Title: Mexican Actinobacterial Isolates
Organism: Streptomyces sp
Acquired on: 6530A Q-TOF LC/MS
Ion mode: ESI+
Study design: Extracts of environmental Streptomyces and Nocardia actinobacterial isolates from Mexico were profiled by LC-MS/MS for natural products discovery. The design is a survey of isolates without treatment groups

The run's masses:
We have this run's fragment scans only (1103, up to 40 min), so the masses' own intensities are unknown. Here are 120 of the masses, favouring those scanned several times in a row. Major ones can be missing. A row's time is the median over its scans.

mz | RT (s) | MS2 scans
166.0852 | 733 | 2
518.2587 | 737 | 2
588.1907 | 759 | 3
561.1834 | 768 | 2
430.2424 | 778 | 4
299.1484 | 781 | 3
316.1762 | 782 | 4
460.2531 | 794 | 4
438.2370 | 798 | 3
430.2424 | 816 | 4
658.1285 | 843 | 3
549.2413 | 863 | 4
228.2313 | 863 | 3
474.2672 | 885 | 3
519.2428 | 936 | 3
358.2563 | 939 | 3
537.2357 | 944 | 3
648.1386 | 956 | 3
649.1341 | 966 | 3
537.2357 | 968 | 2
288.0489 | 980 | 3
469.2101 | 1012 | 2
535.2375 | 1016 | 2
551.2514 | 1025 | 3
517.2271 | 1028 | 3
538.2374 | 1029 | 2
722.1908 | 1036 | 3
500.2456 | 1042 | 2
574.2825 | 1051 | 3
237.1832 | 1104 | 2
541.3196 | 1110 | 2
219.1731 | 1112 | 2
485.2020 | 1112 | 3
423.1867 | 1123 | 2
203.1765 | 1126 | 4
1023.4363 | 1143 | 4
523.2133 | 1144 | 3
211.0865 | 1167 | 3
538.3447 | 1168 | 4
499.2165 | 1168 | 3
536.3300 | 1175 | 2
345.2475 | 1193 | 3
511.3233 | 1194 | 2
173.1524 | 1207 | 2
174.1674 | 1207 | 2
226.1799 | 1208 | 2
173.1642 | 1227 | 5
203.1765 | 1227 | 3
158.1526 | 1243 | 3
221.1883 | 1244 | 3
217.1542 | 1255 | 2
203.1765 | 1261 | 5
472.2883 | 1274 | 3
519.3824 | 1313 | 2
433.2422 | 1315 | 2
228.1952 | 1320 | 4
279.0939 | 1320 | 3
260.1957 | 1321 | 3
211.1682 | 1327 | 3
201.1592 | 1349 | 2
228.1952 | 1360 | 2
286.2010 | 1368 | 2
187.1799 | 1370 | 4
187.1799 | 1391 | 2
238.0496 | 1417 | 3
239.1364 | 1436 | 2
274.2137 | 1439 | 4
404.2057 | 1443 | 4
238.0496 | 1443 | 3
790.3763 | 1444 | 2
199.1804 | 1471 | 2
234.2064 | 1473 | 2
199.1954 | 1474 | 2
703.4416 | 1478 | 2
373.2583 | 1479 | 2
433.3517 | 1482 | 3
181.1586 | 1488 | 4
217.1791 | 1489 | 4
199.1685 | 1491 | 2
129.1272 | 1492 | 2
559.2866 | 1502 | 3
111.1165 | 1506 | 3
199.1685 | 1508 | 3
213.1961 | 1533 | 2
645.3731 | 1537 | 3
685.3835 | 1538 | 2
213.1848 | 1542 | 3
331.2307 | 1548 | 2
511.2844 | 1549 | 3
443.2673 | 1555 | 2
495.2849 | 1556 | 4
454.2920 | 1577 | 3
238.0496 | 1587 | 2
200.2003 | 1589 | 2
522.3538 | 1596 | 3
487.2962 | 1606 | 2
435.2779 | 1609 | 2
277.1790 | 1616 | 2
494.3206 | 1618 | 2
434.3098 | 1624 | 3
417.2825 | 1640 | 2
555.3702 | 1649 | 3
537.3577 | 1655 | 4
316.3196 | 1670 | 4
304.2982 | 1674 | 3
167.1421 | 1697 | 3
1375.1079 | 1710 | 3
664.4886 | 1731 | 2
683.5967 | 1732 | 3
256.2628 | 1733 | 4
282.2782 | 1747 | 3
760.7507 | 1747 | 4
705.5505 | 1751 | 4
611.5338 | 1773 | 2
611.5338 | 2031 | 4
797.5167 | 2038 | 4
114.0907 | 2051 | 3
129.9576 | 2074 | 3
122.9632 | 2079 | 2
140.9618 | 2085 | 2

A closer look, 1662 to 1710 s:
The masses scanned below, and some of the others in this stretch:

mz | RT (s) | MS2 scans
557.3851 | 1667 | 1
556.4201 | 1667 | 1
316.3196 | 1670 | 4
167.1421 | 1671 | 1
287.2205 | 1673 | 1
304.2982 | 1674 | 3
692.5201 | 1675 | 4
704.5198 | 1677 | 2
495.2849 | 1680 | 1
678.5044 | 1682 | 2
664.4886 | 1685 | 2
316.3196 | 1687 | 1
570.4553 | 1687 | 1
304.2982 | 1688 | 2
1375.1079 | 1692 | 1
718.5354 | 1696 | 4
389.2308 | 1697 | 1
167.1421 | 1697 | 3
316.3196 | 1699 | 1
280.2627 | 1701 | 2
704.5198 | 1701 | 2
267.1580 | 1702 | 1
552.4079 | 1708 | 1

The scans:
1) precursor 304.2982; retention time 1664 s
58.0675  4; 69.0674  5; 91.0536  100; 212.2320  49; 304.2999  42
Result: Ion formula C21H38N+; adduct and structure open. A better scan would help confirm this. Confidence 0.96.
Peak assignments:
  304.2999 = C21H38N+ precursor
  91.0536 = C7H7+

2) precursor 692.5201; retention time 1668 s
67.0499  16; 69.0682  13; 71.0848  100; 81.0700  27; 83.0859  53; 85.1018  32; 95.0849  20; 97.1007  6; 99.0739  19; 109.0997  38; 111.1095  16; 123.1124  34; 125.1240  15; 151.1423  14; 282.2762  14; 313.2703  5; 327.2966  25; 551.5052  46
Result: PE 32:0, C37H74NO8P, [M+H]+; phosphatidylethanolamine by its class-specific fragments.
Peak assignments:
  551.5052 = C35H67O4+
  313.2703 = C19H37O3+
  282.2762 = C18H36NO+
  109.0997 = C8H13+
  97.1007 = C7H13+
  95.0849 = C7H11+
  85.1018 = C6H13+
  83.0859 = C6H11+
  81.0700 = C6H9+
  71.0848 = C5H11+
  69.0682 = C5H9+

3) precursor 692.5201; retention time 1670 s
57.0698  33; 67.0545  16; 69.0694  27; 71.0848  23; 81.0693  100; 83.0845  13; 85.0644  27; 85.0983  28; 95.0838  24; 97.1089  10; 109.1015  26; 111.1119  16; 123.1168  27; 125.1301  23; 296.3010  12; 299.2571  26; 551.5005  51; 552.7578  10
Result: [M+H]+ of PE 32:0, C37H74NO8P (rule-based lipid annotation).
Peak assignments:
  551.5005 = C35H67O4+
  299.2571 = C18H35O3+
  123.1168 = C9H15+
  109.1015 = C8H13+
  95.0838 = C7H11+
  85.0644 = C5H9O+
  83.0845 = C6H11+
  81.0693 = C6H9+
  71.0848 = C5H11+
  69.0694 = C5H9+
  67.0545 = C5H7+
  57.0698 = C4H9+

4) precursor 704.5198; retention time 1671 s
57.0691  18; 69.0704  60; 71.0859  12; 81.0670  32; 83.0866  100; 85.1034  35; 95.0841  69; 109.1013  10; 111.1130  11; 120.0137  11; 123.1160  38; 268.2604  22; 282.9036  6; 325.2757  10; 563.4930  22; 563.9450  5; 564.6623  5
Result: Likely formula C38H74NO8P ([M+H]+, ion C38H75NO8P+). Confidence 0.93. Likely class: Glycerophospholipids.
Peak assignments:
  268.2604 = C17H34NO+
  123.1160 = C9H15+
  109.1013 = C8H13+
  95.0841 = C7H11+
  83.0866 = C6H11+
  71.0859 = C5H11+
  69.0704 = C5H9+
  57.0691 = C4H9+

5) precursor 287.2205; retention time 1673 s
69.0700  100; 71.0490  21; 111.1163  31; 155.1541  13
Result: Likely formula C16H30O4 ([M+H]+, ion C16H31O4+). Confidence 0.87.
Peak assignments:
  111.1163 = C8H15+
  71.0490 = C4H7O+
  69.0700 = C5H9+

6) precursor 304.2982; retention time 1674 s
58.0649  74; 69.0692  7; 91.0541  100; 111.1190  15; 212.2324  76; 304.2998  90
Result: [M]+ of C21H38N: Benzododecinium, CCCCCCCCCCCC[N+](C)(C)Cc1ccccc1, or an isomer much like it. Confidence 0.96.
Peak assignments:
  304.2998 = C21H38N+ precursor
  91.0541 = C7H7+
  69.0692 = C5H9+
  58.0649 = C3H8N+

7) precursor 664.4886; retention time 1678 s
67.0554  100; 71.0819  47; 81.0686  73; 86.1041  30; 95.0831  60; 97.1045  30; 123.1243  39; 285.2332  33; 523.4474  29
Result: Ion formula probably C35H71NO8P+. Confidence 0.82.
Peak assignments:
  523.4474 = C29H64O5P+
  81.0686 = C6H9+
  67.0554 = C5H7+

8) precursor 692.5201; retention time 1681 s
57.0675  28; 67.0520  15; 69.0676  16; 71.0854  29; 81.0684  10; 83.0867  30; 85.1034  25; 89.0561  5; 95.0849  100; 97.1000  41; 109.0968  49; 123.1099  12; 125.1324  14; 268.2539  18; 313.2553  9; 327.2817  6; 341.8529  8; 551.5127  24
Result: Ion formula C37H75NO8P+; adduct and structure open. Confidence 1.00. Likely class: Glycerophospholipids.
Peak assignments:
  313.2553 = C22H33O+
  125.1324 = C9H17+
  97.1000 = C7H13+
  95.0849 = C7H11+
  83.0867 = C6H11+
  81.0684 = C6H9+
  71.0854 = C5H11+

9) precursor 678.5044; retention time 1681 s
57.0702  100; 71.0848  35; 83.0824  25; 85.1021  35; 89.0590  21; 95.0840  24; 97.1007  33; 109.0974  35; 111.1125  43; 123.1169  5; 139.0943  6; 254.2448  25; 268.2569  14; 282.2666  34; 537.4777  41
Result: Lipid PE 31:0 (C36H72NO8P, [M+H]+); chains and positions are not fixed. Confidence 1.00.
Peak assignments:
  254.2448 = C16H32NO+
  123.1169 = C9H15+
  97.1007 = C7H13+
  95.0840 = C7H11+
  85.1021 = C6H13+
  71.0848 = C5H11+
  57.0702 = C4H9+

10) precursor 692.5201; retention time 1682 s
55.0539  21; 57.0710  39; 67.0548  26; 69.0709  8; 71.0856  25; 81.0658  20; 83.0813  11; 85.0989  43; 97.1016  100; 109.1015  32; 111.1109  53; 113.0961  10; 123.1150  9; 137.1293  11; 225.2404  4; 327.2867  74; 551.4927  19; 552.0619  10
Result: Ion formula probably C37H75NO8P+. Confidence 0.85.
Peak assignments:
  327.2867 = C20H39O3+
  123.1150 = C9H15+
  113.0961 = C7H13O+
  109.1015 = C8H13+
  97.1016 = C7H13+
  71.0856 = C5H11+
  69.0709 = C5H9+
  67.0548 = C5H7+
  57.0710 = C4H9+
  55.0539 = C4H7+

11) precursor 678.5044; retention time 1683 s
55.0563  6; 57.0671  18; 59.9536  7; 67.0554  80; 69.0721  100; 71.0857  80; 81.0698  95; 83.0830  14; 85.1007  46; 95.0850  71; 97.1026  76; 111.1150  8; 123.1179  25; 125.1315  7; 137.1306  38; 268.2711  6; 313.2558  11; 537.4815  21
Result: Ion formula C36H73NO8P+; adduct and structure open. Confidence 0.95. Likely class: Glycerophospholipids.
Peak assignments:
  313.2558 = C22H33O+
  137.1306 = C10H17+
  125.1315 = C9H17+
  123.1179 = C9H15+
  111.1150 = C8H15+
  97.1026 = C7H13+
  95.0850 = C7H11+
  85.1007 = C6H13+
  81.0698 = C6H9+
  71.0857 = C5H11+
  67.0554 = C5H7+

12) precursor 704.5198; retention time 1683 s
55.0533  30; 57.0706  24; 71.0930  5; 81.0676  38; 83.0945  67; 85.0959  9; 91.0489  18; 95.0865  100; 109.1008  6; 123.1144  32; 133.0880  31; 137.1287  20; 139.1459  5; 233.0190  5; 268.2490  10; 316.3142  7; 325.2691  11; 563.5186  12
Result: Ion formula probably C38H75NO8P+. Confidence 0.59.
Peak assignments:
  563.5186 = C33H72O4P+
  233.0190 = C8H10O6P+
  109.1008 = C8H13+
  95.0865 = C7H11+
  57.0706 = C4H9+
  55.0533 = C4H7+

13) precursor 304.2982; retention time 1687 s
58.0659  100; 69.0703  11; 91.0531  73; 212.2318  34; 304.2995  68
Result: [M]+ of C21H38N: Benzododecinium, CCCCCCCCCCCC[N+](C)(C)Cc1ccccc1, or an isomer much like it. Confidence 0.96.
Peak assignments:
  304.2995 = C21H38N+ precursor
  91.0531 = C7H7+
  69.0703 = C5H9+
  58.0659 = C3H8N+

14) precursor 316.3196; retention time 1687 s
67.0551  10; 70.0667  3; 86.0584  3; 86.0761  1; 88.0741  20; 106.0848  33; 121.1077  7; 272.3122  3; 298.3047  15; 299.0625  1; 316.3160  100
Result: Fragments with one fitting formula: 106.0848 C4H12NO2+, 88.0741 C4H10NO+, 86.0584 C4H8NO+, 70.0667 C4H8N+, 67.0551 C5H7+. Formula: undetermined. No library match.

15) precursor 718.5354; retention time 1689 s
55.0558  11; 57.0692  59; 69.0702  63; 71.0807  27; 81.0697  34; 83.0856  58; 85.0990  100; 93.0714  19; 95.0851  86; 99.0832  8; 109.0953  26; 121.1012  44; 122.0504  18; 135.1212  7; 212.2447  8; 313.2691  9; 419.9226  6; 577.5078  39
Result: Ion formula C39H77NO8P+; adduct and structure open. Confidence 0.99.
Peak assignments:
  121.1012 = C9H13+
  95.0851 = C7H11+
  93.0714 = C7H9+
  83.0856 = C6H11+
  81.0697 = C6H9+
  69.0702 = C5H9+
  57.0692 = C4H9+
  55.0558 = C4H7+

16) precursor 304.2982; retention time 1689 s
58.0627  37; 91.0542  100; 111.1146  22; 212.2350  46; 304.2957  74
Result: [M]+ of C21H38N: Benzododecinium, CCCCCCCCCCCC[N+](C)(C)Cc1ccccc1, or an isomer much like it. Confidence 0.96.
Peak assignments:
  212.2350 = C14H30N+ (loss of C7H8)
  91.0542 = C7H7+

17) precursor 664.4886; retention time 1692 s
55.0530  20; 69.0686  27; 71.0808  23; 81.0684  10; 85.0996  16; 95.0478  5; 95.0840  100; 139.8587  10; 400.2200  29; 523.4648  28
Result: Ion formula probably C35H71NO8P+. Confidence 0.80. Likely class: Glycerophospholipids.
Peak assignments:
  95.0840 = C7H11+
  95.0478 = C6H7O+
  85.0996 = C6H13+
  81.0684 = C6H9+
  69.0686 = C5H9+
  55.0530 = C4H7+

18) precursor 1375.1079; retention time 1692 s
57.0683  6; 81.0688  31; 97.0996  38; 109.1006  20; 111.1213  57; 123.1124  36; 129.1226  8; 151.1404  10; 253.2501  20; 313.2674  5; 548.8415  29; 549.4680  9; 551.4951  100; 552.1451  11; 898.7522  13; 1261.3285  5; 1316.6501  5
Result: Fragments with one fitting formula: 97.0996 C7H13+, 57.0683 C4H9+. Formula: undetermined. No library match.

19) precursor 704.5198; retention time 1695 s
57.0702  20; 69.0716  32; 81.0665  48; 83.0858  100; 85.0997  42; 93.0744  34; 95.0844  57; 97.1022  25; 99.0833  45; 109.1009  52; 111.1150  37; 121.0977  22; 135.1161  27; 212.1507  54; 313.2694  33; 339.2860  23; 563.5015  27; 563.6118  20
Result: Ion formula probably C38H75NO8P+. Confidence 0.89.
Peak assignments:
  563.5015 = C36H67O4+
  339.2860 = C21H39O3+
  135.1161 = C10H15+
  111.1150 = C8H15+
  109.1009 = C8H13+
  97.1022 = C7H13+
  95.0844 = C7H11+
  85.0997 = C6H13+
  83.0858 = C6H11+
  69.0716 = C5H9+
  57.0702 = C4H9+

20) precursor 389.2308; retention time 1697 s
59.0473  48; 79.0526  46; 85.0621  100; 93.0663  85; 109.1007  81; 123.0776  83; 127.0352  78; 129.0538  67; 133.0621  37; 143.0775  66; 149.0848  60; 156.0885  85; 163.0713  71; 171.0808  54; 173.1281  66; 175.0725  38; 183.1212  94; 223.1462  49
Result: Fragments with one fitting formula: 59.0473 C3H7O+. Formula: undetermined. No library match.

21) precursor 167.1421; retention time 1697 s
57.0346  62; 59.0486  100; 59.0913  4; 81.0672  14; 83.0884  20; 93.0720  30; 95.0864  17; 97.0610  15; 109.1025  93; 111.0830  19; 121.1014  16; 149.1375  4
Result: Tentative formulas, best first: C11H19O+, score 0.63. Assuming C11H19O+: assigned product ions: 121.1014 C9H13+, 109.1025 C8H13+, 95.0864 C7H11+, 59.0486 C3H7O+, 57.0346 C3H5O+. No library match.

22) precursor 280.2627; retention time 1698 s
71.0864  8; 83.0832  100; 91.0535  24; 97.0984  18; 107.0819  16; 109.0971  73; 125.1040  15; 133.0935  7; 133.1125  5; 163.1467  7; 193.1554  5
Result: Ion formula probably C18H34NO+. Much of the strong signal is not assigned to this ion.

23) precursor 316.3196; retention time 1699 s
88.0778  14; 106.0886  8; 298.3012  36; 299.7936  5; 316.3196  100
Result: Ion formula C19H42NO2+; adduct and structure open. A better scan would help confirm this.

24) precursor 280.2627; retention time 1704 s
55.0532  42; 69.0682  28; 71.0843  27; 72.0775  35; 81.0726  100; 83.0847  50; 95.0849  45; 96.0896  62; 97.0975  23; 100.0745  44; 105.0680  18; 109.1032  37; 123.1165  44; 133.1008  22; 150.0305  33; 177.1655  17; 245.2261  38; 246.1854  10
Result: Likely formula C18H33NO ([M+H]+, ion C18H34NO+). Confidence 0.89.
Peak assignments:
  245.2261 = C18H29+ (loss of H2O + NH3)
  177.1655 = C13H21+
  133.1008 = C10H13+
  123.1165 = C9H15+
  105.0680 = C8H9+
  100.0745 = C5H10NO+
  95.0849 = C7H11+
  83.0847 = C6H11+
  71.0843 = C5H11+
  69.0682 = C5H9+
  55.0532 = C4H7+

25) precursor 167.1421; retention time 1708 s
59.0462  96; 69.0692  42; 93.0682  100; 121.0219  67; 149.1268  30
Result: Ion formula probably C11H19O+. Much of the strong signal is not assigned to this ion.

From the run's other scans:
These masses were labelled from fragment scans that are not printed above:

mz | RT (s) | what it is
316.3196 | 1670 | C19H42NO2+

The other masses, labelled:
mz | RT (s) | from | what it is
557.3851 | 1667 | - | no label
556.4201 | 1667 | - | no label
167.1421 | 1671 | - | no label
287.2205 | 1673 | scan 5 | probably C16H30O4 [M+H]+
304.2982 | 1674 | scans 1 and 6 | Benzododecinium or an isomer, C21H38N [M]+, usually a lab contaminant
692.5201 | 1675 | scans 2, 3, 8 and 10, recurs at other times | PE 32:0, C37H74NO8P [M+H]+ (perhaps background, or a peak's tail)
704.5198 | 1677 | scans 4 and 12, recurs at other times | probably C38H74NO8P [M+H]+ (perhaps background, or a peak's tail)
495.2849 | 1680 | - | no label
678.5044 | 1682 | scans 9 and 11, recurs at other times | PE 31:0, C36H72NO8P [M+H]+ (perhaps background, or a peak's tail)
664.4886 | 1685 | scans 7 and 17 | tentatively C35H71NO8P+
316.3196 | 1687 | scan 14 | no label
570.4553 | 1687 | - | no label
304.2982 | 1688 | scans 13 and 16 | Benzododecinium or an isomer, C21H38N [M]+, usually a lab contaminant
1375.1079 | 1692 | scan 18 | no label
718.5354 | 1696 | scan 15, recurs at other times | C39H77NO8P+ (perhaps background, or a peak's tail)
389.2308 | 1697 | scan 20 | no label
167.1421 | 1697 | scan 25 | tentatively C11H19O+ (the spectrum may be mixed)
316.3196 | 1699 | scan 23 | probably C19H42NO2+
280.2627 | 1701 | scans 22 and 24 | probably C18H33NO [M+H]+
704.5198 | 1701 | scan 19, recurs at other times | tentatively C38H75NO8P+ (perhaps background, or a peak's tail)
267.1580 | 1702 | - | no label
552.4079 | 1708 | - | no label